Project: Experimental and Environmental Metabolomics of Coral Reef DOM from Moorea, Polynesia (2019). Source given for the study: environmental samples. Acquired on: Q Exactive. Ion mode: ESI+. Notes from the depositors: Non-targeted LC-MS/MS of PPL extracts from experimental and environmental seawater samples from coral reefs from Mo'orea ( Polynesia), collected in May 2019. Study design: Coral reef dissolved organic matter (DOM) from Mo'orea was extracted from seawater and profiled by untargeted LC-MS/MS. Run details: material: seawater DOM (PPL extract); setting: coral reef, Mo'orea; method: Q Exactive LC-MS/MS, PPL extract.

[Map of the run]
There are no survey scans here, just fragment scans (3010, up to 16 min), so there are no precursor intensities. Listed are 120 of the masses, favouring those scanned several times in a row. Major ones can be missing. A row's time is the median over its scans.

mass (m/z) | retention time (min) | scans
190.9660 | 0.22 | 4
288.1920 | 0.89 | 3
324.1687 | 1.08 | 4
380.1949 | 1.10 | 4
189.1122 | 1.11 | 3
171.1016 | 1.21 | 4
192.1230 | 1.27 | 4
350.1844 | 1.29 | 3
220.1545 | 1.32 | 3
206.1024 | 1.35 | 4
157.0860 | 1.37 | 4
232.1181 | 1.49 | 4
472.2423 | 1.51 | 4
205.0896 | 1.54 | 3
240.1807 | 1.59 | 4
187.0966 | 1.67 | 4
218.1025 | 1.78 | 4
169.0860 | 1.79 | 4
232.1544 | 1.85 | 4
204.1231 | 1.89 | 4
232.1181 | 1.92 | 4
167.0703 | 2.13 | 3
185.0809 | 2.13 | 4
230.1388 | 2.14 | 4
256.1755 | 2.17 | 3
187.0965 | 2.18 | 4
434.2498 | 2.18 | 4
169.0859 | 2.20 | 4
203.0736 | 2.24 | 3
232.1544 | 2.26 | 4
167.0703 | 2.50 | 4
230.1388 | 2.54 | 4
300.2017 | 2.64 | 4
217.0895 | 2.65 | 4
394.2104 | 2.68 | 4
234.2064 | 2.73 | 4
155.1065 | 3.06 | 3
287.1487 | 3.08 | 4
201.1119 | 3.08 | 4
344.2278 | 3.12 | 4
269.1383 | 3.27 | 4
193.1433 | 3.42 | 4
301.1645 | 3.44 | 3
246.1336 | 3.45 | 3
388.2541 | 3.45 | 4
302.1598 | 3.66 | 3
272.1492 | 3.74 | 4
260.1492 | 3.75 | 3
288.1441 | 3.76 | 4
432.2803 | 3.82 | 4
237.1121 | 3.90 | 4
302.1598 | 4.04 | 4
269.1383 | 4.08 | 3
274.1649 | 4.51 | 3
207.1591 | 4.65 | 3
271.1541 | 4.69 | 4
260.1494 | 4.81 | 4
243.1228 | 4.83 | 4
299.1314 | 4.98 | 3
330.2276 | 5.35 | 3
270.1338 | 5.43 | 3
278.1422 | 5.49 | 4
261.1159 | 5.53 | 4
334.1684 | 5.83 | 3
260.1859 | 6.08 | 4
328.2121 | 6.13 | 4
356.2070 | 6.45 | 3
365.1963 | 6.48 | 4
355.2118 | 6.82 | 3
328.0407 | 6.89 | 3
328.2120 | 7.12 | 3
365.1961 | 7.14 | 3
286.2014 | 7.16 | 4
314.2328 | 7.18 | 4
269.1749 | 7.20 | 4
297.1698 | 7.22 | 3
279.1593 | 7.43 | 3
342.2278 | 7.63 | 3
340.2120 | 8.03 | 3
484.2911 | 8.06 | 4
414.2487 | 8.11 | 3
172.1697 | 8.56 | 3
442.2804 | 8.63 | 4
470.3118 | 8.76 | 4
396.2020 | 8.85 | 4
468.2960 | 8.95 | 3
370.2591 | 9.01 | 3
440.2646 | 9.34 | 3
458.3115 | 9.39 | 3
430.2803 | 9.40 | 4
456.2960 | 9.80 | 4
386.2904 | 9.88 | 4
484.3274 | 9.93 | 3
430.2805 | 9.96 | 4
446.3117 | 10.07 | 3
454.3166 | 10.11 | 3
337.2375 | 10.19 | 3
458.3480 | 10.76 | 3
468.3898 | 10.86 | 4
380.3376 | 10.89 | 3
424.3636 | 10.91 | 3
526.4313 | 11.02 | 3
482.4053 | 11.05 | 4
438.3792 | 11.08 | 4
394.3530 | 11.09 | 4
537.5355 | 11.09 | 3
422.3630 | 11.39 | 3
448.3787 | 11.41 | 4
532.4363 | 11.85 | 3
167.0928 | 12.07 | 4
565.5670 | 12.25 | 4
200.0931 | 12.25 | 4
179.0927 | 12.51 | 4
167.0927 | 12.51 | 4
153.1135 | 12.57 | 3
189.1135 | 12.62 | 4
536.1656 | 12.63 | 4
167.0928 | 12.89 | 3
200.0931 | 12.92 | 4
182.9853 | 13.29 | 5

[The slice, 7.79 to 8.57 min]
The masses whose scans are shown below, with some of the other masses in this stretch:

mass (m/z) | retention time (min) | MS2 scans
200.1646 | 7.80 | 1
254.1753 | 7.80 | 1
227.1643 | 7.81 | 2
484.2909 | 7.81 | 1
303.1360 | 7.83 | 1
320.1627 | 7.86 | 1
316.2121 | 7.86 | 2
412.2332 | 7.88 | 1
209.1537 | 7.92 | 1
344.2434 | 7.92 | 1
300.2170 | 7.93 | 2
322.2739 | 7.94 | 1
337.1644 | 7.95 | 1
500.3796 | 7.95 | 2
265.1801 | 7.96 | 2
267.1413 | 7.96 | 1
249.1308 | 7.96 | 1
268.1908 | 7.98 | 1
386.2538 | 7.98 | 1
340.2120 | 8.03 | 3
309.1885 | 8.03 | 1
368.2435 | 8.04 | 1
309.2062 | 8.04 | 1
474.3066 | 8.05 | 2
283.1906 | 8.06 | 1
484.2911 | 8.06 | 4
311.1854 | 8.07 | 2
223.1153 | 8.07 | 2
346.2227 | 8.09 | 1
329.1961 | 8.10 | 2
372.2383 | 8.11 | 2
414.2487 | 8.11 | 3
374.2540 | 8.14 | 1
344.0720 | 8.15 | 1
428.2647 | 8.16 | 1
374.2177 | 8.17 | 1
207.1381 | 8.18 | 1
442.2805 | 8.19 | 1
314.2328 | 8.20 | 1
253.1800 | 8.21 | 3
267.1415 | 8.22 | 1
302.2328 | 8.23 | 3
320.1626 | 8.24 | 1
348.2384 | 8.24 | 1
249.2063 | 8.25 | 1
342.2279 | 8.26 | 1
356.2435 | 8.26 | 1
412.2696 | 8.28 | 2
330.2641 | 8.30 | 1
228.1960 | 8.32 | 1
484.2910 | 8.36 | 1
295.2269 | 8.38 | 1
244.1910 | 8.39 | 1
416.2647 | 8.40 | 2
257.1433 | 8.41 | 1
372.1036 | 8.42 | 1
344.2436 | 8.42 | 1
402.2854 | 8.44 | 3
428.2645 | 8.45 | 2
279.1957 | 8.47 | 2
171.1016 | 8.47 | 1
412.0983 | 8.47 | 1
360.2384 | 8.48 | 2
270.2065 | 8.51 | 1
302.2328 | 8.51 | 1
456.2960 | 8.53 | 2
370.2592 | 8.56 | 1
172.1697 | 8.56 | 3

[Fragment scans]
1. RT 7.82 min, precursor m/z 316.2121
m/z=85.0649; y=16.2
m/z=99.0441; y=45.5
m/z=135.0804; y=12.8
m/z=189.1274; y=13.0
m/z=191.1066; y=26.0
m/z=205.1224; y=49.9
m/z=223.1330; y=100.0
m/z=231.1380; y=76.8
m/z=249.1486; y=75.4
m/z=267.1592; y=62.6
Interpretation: Ion C16H30NO5+, likely [M+NH4]+ of C16H26O5; structure open.
Peak formulas, by exact mass:
267.1592 C15H23O4+
249.1486 C15H21O3+
231.1380 C15H19O2+
223.1330 C13H19O3+
205.1224 C13H17O2+
189.1274 C13H17O+
99.0441 C5H7O2+
85.0649 C5H9O+

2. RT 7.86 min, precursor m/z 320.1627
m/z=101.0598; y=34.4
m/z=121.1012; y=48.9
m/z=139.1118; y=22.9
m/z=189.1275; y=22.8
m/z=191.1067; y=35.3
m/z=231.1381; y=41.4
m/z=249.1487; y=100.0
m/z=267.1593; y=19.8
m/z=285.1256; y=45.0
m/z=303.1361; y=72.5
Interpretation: Composition C15H27ClNO4+; not identified further.
Peak formulas, by exact mass:
303.1361 C15H24ClO4+
285.1256 C15H22ClO3+
191.1067 C12H15O2+
189.1275 C13H17O+
139.1118 C9H15O+
101.0598 C5H9O2+

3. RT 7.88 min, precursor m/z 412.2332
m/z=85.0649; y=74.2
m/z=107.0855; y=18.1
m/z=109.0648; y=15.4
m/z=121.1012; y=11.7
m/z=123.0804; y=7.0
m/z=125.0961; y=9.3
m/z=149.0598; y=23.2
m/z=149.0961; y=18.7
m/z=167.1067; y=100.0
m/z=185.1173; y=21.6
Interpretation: Ion C21H34NO7+, likely [M+NH4]+ of C21H30O7; structure open.
Peak formulas, by exact mass:
185.1173 C10H17O3+
149.0598 C9H9O2+
125.0961 C8H13O+
109.0648 C7H9O+
107.0855 C8H11+
85.0649 C5H9O+

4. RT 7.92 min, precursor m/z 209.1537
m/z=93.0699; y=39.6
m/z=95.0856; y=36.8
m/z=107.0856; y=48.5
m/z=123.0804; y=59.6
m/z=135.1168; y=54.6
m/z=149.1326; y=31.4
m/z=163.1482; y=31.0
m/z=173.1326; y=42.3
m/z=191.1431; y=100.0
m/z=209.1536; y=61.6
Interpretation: Composition C13H21O2+; not identified further.
Peak formulas, by exact mass:
209.1536 C13H21O2+ (precursor)
191.1431 C13H19O+
173.1326 C13H17+
163.1482 C12H19+
149.1326 C11H17+
135.1168 C10H15+
107.0856 C8H11+
95.0856 C7H11+
93.0699 C7H9+

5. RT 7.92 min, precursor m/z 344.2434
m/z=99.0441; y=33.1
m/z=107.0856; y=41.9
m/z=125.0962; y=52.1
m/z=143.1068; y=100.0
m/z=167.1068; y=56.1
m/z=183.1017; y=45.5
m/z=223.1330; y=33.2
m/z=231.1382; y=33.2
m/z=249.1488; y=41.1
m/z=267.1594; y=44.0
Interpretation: Ion C18H34NO5+, likely [M+NH4]+ of C18H30O5; structure open.
Peak formulas, by exact mass:
267.1594 C15H23O4+
249.1488 C15H21O3+
231.1382 C15H19O2+
183.1017 C10H15O3+
143.1068 C8H15O2+
125.0962 C8H13O+
107.0856 C8H11+
99.0441 C5H7O2+

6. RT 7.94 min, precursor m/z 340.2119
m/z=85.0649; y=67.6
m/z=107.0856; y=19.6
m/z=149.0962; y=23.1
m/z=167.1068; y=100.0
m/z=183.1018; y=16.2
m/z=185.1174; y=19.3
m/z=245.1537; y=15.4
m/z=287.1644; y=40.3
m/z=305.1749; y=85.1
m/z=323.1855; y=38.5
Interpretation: Ion C18H30NO5+, likely [M+NH4]+ of C18H26O5; structure open.
Peak formulas, by exact mass:
323.1855 C18H27O5+
305.1749 C18H25O4+
287.1644 C18H23O3+
245.1537 C16H21O2+
185.1174 C10H17O3+
183.1018 C10H15O3+
107.0856 C8H11+
85.0649 C5H9O+

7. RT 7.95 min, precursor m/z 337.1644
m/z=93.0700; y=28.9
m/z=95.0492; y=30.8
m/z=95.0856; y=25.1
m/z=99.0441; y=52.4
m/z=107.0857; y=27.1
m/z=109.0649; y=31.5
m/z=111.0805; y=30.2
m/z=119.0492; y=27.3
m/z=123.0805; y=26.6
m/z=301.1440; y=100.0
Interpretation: Ion C18H25O6+, likely [M+H]+ of C18H24O6; structure open.
Peak formulas, by exact mass:
301.1440 C18H21O4+
119.0492 C8H7O+
111.0805 C7H11O+
109.0649 C7H9O+
107.0857 C8H11+
99.0441 C5H7O2+
95.0856 C7H11+
95.0492 C6H7O+
93.0700 C7H9+

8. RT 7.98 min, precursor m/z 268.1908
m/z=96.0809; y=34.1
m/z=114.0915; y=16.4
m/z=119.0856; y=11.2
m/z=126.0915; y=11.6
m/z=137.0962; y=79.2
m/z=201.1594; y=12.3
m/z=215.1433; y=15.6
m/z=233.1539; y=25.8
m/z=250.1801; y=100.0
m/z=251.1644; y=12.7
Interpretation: Composition C15H26NO3+; not identified further.
Peak formulas, by exact mass:
251.1644 C15H23O3+
250.1801 C15H24NO2+
233.1539 C15H21O2+
215.1433 C15H19O+
137.0962 C9H13O+
126.0915 C7H12NO+
119.0856 C9H11+
114.0915 C6H12NO+
96.0809 C6H10N+

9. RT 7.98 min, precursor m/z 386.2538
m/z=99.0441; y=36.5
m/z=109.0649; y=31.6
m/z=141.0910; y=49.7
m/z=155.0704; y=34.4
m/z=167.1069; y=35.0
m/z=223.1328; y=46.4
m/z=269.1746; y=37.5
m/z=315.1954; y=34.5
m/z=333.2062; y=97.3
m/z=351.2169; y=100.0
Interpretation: Ion C20H36NO6+, likely [M+NH4]+ of C20H32O6; structure open.
Peak formulas, by exact mass:
351.2169 C20H31O5+
333.2062 C20H29O4+
315.1954 C20H27O3+
269.1746 C15H25O4+
223.1328 C13H19O3+
155.0704 C8H11O3+
141.0910 C8H13O2+
109.0649 C7H9O+
99.0441 C5H7O2+

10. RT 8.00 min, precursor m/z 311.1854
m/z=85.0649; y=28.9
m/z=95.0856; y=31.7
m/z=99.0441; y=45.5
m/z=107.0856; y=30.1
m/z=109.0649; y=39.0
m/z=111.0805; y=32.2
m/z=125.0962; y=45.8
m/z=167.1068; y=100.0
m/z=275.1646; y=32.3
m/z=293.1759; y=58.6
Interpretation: Composition C17H27O5+; not identified further.
Peak formulas, by exact mass:
293.1759 C17H25O4+
275.1646 C17H23O3+
125.0962 C8H13O+
111.0805 C7H11O+
109.0649 C7H9O+
107.0856 C8H11+
99.0441 C5H7O2+
95.0856 C7H11+
85.0649 C5H9O+

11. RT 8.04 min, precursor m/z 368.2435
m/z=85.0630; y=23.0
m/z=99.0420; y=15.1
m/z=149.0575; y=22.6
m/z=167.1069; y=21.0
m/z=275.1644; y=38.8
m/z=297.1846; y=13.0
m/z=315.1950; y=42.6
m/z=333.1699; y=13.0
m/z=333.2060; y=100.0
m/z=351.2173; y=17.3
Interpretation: Ion C20H34NO5+, likely [M+NH4]+ of C20H30O5; structure open.
Peak formulas, by exact mass:
351.2173 C20H31O5+
333.2060 C20H29O4+
315.1950 C20H27O3+
297.1846 C20H25O2+
275.1644 C17H23O3+

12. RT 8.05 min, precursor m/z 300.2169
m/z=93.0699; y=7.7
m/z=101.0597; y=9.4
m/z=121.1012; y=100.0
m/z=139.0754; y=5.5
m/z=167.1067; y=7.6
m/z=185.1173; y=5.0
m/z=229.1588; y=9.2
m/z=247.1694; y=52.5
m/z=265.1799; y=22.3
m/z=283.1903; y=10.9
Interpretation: Ion C16H30NO4+, likely [M+NH4]+ of C16H26O4; structure open.
Peak formulas, by exact mass:
283.1903 C16H27O4+
265.1799 C16H25O3+
247.1694 C16H23O2+
229.1588 C16H21O+
185.1173 C10H17O3+
139.0754 C8H11O2+
101.0597 C5H9O2+
93.0699 C7H9+

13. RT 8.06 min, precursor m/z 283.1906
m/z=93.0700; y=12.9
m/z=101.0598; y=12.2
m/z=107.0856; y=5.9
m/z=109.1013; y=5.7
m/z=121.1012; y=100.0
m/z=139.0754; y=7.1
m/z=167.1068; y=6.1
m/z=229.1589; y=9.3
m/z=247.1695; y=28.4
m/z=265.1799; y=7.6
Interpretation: Ion C16H27O4+, likely [M+H]+ of C16H26O4; structure open.
Peak formulas, by exact mass:
265.1799 C16H25O3+
247.1695 C16H23O2+
229.1589 C16H21O+
139.0754 C8H11O2+
109.1013 C8H13+
107.0856 C8H11+
101.0598 C5H9O2+
93.0700 C7H9+

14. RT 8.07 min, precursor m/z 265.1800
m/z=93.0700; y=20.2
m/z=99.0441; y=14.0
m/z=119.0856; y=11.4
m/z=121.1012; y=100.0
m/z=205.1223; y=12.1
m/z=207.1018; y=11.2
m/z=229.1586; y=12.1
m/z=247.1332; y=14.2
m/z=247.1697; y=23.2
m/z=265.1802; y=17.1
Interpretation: Elutes with scan 12, and the two masses fit one molecule, C16H26O4, as [M+NH4]+ there and [M+H-H2O]+ here. So this ion is probably C16H25O3+.
Peak formulas, by exact mass:
265.1802 C16H25O3+ (precursor)
247.1697 C16H23O2+
229.1586 C16H21O+
207.1018 C12H15O3+
205.1223 C13H17O2+
119.0856 C9H11+
99.0441 C5H7O2+
93.0700 C7H9+

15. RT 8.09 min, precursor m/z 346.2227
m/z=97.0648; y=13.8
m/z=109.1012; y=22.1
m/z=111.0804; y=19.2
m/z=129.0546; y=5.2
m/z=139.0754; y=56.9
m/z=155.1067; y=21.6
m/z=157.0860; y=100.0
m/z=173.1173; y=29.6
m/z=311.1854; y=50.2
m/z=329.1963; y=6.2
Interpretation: Ion C17H32NO6+, likely [M+NH4]+ of C17H28O6; structure open.
Peak formulas, by exact mass:
329.1963 C17H29O6+
311.1854 C17H27O5+
173.1173 C9H17O3+
157.0860 C8H13O3+
155.1067 C9H15O2+
139.0754 C8H11O2+
129.0546 C6H9O3+
111.0804 C7H11O+
109.1012 C8H13+
97.0648 C6H9O+

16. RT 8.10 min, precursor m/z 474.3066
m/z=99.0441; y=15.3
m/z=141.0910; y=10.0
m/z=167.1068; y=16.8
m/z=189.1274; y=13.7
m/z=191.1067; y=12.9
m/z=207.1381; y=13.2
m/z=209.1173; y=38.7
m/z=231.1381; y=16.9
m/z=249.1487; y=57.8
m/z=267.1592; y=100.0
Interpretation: Ion C24H44NO8+, likely [M+NH4]+ of C24H40O8; structure open.
Peak formulas, by exact mass:
267.1592 C15H23O4+
249.1487 C15H21O3+
231.1381 C15H19O2+
209.1173 C12H17O3+
207.1381 C13H19O2+
191.1067 C12H15O2+
189.1274 C13H17O+
141.0910 C8H13O2+
99.0441 C5H7O2+

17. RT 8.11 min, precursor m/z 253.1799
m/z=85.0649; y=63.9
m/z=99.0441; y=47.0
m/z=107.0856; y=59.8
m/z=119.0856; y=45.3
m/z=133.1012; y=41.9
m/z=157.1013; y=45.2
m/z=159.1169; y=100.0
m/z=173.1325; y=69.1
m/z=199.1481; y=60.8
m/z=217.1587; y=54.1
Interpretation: Composition C15H25O3+; not identified further.
Peak formulas, by exact mass:
217.1587 C15H21O+
199.1481 C15H19+
173.1325 C13H17+
159.1169 C12H15+
157.1013 C12H13+
119.0856 C9H11+
107.0856 C8H11+
99.0441 C5H7O2+
85.0649 C5H9O+

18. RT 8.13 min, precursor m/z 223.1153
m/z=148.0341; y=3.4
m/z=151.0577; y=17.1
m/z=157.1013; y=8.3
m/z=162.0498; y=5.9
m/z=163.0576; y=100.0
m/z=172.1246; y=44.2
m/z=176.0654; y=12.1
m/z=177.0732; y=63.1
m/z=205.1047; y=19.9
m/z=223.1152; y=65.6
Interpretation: Composition C13H19OS+; not identified further. Class: Thiophenols.
Peak formulas, by exact mass:
223.1152 C13H19OS+ (precursor)
205.1047 C13H17S+
177.0732 C11H13S+
176.0654 C11H12S+•
172.1246 C13H16+•
163.0576 C10H11S+
157.1013 C12H13+
151.0577 C9H11S+

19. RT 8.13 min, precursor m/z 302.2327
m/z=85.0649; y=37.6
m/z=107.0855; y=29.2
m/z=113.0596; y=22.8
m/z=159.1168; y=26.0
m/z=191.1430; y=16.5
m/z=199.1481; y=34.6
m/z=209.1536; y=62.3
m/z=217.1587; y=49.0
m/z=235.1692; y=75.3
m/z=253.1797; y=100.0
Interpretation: Composition C16H32NO4+; not identified further.
Peak formulas, by exact mass:
253.1797 C15H25O3+
235.1692 C15H23O2+
217.1587 C15H21O+
209.1536 C13H21O2+
199.1481 C15H19+
191.1430 C13H19O+
159.1168 C12H15+
113.0596 C6H9O2+
107.0855 C8H11+
85.0649 C5H9O+

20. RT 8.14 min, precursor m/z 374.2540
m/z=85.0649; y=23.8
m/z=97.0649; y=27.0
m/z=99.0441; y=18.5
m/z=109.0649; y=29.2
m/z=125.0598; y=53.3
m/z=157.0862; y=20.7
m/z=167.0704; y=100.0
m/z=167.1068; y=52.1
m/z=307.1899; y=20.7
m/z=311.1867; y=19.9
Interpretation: Ion C19H36NO6+, likely [M+NH4]+ of C19H32O6; structure open.
Peak formulas, by exact mass:
307.1899 C18H27O4+
167.0704 C9H11O3+
157.0862 C8H13O3+
109.0649 C7H9O+
99.0441 C5H7O2+
97.0649 C6H9O+
85.0649 C5H9O+

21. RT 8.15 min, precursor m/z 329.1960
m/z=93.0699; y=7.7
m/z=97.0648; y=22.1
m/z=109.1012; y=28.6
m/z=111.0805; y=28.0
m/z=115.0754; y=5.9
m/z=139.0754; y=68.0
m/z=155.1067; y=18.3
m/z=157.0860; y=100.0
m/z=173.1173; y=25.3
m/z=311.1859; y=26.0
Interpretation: Comes out with scan 15, and the two masses fit one molecule, C17H28O6, as [M+NH4]+ there and [M+H]+ here. So this ion is probably C17H29O6+.
Peak formulas, by exact mass:
311.1859 C17H27O5+
173.1173 C9H17O3+
157.0860 C8H13O3+
155.1067 C9H15O2+
139.0754 C8H11O2+
115.0754 C6H11O2+
111.0805 C7H11O+
109.1012 C8H13+
97.0648 C6H9O+
93.0699 C7H9+

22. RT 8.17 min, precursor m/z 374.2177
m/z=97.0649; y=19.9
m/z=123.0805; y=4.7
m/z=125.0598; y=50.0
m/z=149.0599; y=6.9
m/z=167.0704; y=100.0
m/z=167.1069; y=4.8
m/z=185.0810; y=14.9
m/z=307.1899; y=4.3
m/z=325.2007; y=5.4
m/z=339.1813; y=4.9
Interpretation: Ion C18H32NO7+, likely [M+NH4]+ of C18H28O7; structure open.
Peak formulas, by exact mass:
339.1813 C18H27O6+
185.0810 C9H13O4+
167.0704 C9H11O3+
149.0599 C9H9O2+
97.0649 C6H9O+

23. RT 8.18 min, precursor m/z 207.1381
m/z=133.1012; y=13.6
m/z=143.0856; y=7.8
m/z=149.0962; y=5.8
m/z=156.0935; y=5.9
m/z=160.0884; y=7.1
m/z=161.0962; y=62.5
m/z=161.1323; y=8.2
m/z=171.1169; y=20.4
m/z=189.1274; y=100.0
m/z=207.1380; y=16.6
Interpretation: Composition C13H19O2+; not identified further.
Peak formulas, by exact mass:
207.1380 C13H19O2+ (precursor)
189.1274 C13H17O+
171.1169 C13H15+
161.1323 C12H17+
161.0962 C11H13O+
143.0856 C11H11+

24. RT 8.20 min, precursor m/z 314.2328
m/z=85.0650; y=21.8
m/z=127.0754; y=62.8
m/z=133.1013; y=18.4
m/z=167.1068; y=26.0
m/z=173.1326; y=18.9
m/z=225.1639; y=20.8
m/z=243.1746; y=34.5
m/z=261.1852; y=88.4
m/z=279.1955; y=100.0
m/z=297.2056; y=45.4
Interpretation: Ion C17H32NO4+, likely [M+NH4]+ of C17H28O4; structure open.
Peak formulas, by exact mass:
297.2056 C17H29O4+
279.1955 C17H27O3+
261.1852 C17H25O2+
243.1746 C17H23O+
225.1639 C17H21+
127.0754 C7H11O2+
85.0650 C5H9O+

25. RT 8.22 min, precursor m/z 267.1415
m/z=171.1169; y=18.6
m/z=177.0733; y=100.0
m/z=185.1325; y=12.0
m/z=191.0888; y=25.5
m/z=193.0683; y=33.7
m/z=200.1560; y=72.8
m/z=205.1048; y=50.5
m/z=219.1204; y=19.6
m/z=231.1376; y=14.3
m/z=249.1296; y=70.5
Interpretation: Composition C15H23O2S+; not identified further.
Peak formulas, by exact mass:
231.1376 C15H19O2+
219.1204 C14H19S+
205.1048 C13H17S+
200.1560 C15H20+•
193.0683 C11H13OS+
191.0888 C12H15S+
185.1325 C14H17+
177.0733 C11H13S+
171.1169 C13H15+

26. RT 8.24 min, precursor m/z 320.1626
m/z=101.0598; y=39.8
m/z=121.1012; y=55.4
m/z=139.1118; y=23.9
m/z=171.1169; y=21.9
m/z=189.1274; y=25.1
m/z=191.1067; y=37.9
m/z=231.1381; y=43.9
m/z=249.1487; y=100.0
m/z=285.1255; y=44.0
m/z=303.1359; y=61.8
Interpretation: Composition C15H27ClNO4+; not identified further.
Peak formulas, by exact mass:
303.1359 C15H24ClO4+
285.1255 C15H22ClO3+
191.1067 C12H15O2+
189.1274 C13H17O+
171.1169 C13H15+
139.1118 C9H15O+
101.0598 C5H9O2+

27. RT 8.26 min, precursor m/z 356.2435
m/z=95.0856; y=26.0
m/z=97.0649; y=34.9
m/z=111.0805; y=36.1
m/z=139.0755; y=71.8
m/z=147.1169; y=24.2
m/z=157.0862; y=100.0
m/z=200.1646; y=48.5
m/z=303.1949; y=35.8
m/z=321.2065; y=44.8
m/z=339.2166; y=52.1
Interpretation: Composition C19H34NO5+; not identified further.
Peak formulas, by exact mass:
339.2166 C19H31O5+
321.2065 C19H29O4+
303.1949 C19H27O3+
200.1646 C11H22NO2+
157.0862 C8H13O3+
147.1169 C11H15+
139.0755 C8H11O2+
111.0805 C7H11O+
97.0649 C6H9O+
95.0856 C7H11+

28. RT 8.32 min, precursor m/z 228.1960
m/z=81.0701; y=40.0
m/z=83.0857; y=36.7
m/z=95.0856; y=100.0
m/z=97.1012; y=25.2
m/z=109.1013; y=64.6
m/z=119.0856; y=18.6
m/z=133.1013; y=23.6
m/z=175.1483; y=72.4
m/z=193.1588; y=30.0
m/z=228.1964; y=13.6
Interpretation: Composition C13H26NO2+; not identified further. Class: Fatty Acyls.
Peak formulas, by exact mass:
228.1964 C13H26NO2+ (precursor)
193.1588 C13H21O+
175.1483 C13H19+
119.0856 C9H11+
109.1013 C8H13+
97.1012 C7H13+
95.0856 C7H11+
83.0857 C6H11+
81.0701 C6H9+

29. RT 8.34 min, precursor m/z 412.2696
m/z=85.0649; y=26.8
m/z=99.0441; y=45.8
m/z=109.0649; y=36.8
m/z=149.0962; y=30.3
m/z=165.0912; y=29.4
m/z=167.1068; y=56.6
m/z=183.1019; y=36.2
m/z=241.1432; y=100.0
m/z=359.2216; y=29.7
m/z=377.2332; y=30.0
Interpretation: Ion C22H38NO6+, likely [M+NH4]+ of C22H34O6; structure open.
Peak formulas, by exact mass:
377.2332 C22H33O5+
359.2216 C22H31O4+
241.1432 C13H21O4+
183.1019 C10H15O3+
109.0649 C7H9O+
99.0441 C5H7O2+
85.0649 C5H9O+

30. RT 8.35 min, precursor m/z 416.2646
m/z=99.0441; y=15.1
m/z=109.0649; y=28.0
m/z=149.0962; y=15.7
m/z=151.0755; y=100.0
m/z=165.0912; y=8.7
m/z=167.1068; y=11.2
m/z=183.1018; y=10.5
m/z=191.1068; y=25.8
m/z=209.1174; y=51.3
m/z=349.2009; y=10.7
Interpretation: Ion C21H38NO7+, likely [M+NH4]+ of C21H34O7; structure open.
Peak formulas, by exact mass:
349.2009 C20H29O5+
209.1174 C12H17O3+
191.1068 C12H15O2+
183.1018 C10H15O3+
151.0755 C9H11O2+
109.0649 C7H9O+
99.0441 C5H7O2+

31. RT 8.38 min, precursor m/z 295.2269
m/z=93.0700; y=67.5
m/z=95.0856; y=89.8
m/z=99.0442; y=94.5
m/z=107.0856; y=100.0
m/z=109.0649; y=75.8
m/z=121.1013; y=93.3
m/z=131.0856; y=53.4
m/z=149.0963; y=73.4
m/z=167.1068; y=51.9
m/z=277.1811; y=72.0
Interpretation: Composition C18H31O3+; not identified further.
Peak formulas, by exact mass:
131.0856 C10H11+
109.0649 C7H9O+
107.0856 C8H11+
99.0442 C5H7O2+
95.0856 C7H11+
93.0700 C7H9+

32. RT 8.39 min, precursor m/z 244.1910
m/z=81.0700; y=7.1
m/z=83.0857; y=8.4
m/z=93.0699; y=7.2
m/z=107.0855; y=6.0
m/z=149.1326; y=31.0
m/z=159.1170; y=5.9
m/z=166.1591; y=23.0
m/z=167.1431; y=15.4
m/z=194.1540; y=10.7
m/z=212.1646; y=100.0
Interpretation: Ion C13H26NO3+, likely [M+H]+ of C13H25NO3; structure open. Class: Fatty Acyls.
Peak formulas, by exact mass:
212.1646 C12H22NO2+
194.1540 C12H20NO+
167.1431 C11H19O+
166.1591 C11H20N+
159.1170 C12H15+
149.1326 C11H17+
107.0855 C8H11+
93.0699 C7H9+
83.0857 C6H11+
81.0700 C6H9+

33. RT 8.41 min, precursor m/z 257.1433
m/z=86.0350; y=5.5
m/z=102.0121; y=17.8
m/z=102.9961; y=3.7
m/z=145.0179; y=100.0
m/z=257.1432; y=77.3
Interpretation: Ion C11H21N4OS+, likely [M+H]+ of C11H20N4OS; structure open.

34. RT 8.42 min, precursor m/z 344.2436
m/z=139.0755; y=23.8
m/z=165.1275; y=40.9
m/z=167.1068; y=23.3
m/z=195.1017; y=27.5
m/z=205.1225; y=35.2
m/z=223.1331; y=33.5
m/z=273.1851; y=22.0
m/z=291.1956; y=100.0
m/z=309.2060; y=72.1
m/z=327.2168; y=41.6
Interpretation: Ion C18H34NO5+, likely [M+NH4]+ of C18H30O5; structure open.
Peak formulas, by exact mass:
327.2168 C18H31O5+
309.2060 C18H29O4+
291.1956 C18H27O3+
273.1851 C18H25O2+
165.1275 C11H17O+
139.0755 C8H11O2+

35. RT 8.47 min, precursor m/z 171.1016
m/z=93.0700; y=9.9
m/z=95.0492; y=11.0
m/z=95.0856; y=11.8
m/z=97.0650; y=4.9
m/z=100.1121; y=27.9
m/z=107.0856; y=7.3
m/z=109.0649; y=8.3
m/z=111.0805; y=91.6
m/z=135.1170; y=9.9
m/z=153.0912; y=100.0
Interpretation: Composition C9H15O3+; not identified further.
Peak formulas, by exact mass:
153.0912 C9H13O2+
111.0805 C7H11O+
109.0649 C7H9O+
107.0856 C8H11+
97.0650 C6H9O+
95.0856 C7H11+
95.0492 C6H7O+
93.0700 C7H9+

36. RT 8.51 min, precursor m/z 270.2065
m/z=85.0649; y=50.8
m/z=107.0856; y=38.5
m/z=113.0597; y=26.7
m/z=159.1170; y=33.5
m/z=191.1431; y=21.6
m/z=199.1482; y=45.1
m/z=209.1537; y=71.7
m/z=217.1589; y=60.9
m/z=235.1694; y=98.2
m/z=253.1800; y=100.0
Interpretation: Ion C15H28NO3+, likely [M+NH4]+ of C15H24O3; structure open.
Peak formulas, by exact mass:
253.1800 C15H25O3+
235.1694 C15H23O2+
217.1589 C15H21O+
209.1537 C13H21O2+
199.1482 C15H19+
191.1431 C13H19O+
159.1170 C12H15+
113.0597 C6H9O2+
107.0856 C8H11+
85.0649 C5H9O+

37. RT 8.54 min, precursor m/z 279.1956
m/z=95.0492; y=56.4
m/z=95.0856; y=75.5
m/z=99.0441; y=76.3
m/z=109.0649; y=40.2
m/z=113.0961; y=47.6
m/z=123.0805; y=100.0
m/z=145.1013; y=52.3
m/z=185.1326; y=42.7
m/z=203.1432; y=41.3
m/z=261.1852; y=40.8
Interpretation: Composition C17H27O3+; not identified further.
Peak formulas, by exact mass:
261.1852 C17H25O2+
203.1432 C14H19O+
185.1326 C14H17+
145.1013 C11H13+
113.0961 C7H13O+
109.0649 C7H9O+
99.0441 C5H7O2+
95.0856 C7H11+
95.0492 C6H7O+

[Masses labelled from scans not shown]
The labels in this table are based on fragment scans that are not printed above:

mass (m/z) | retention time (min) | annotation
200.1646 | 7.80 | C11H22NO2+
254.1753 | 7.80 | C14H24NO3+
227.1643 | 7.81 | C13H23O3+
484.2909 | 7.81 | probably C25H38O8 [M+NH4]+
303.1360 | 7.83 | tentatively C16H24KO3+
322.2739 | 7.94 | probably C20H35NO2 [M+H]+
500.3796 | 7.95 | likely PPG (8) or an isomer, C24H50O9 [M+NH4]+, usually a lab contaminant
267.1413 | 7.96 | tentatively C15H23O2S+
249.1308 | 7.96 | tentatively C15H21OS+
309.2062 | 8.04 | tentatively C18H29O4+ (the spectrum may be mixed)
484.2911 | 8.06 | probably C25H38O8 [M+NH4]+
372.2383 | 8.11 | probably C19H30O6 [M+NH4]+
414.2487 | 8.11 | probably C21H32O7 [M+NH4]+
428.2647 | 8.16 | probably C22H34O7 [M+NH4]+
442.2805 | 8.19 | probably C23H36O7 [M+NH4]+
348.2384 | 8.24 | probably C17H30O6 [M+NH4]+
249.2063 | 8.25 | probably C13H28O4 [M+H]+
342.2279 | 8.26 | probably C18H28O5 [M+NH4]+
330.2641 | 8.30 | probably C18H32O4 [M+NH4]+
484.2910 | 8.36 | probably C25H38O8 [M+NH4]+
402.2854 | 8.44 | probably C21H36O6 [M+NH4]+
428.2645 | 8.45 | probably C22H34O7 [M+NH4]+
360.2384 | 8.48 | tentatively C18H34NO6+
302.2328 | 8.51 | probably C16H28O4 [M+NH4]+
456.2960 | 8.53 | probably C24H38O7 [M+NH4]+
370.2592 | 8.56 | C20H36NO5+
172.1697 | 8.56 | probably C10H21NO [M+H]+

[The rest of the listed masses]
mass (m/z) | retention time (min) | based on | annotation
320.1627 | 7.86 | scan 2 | C15H27ClNO4+
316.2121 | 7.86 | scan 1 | probably C16H26O5 [M+NH4]+
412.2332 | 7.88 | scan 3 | probably C21H30O7 [M+NH4]+
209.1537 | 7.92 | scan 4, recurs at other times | C13H21O2+ (perhaps background, or a peak's tail)
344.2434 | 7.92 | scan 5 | probably C18H30O5 [M+NH4]+
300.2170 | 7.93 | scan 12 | probably C16H26O4 [M+NH4]+
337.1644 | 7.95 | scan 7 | probably C18H24O6 [M+H]+
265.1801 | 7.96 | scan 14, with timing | probably [M+H-H2O]+ of the molecule that gives 300.2170 (C16H26O4)
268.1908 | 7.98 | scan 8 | C15H26NO3+
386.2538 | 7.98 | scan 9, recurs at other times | probably C20H32O6 [M+NH4]+ (perhaps background, or a peak's tail)
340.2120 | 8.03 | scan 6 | probably C18H26O5 [M+NH4]+
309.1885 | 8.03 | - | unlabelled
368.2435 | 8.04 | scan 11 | probably C20H30O5 [M+NH4]+
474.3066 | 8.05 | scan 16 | probably C24H40O8 [M+NH4]+
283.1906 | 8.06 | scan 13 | probably C16H26O4 [M+H]+
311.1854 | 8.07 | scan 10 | C17H27O5+
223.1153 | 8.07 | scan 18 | C13H19OS+
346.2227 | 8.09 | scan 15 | probably C17H28O6 [M+NH4]+
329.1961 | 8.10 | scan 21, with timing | probably [M+H]+ of the molecule that gives 346.2227 (C17H28O6)
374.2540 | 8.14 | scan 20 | probably C19H32O6 [M+NH4]+
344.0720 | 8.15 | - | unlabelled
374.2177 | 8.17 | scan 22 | probably C18H28O7 [M+NH4]+
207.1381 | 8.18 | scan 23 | C13H19O2+
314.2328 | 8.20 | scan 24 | probably C17H28O4 [M+NH4]+
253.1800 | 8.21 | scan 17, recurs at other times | C15H25O3+ (perhaps background, or a peak's tail)
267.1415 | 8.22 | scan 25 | C15H23O2S+
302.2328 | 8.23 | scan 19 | C16H32NO4+
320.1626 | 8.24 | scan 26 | C15H27ClNO4+
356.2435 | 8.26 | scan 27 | C19H34NO5+
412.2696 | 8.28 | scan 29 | probably C22H34O6 [M+NH4]+
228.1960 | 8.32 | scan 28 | C13H26NO2+
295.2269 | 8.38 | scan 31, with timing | probably [M+H-H2O]+ of the molecule that gives 330.2641 (C18H32O4)
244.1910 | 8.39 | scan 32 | probably C13H25NO3 [M+H]+
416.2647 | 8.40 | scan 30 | probably C21H34O7 [M+NH4]+
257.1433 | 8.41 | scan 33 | probably C11H20N4OS [M+H]+
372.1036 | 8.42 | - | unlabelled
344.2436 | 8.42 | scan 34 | probably C18H30O5 [M+NH4]+
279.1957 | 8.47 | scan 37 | C17H27O3+
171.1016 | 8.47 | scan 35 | C9H15O3+
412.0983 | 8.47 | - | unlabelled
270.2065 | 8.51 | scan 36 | probably C15H24O3 [M+NH4]+

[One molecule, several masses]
- At 7.93 min, 2 masses probably come from one molecule, C16H26O4: 300.2170 [M+NH4]+ and 265.1801 [M+H-H2O]+.
- At 8.09 min, 2 masses probably come from one molecule, C17H28O6: 346.2227 [M+NH4]+ and 329.1961 [M+H]+.
- At 8.30 min, 2 masses probably come from one molecule, C18H32O4: 330.2641 [M+NH4]+ and 295.2269 [M+H-H2O]+.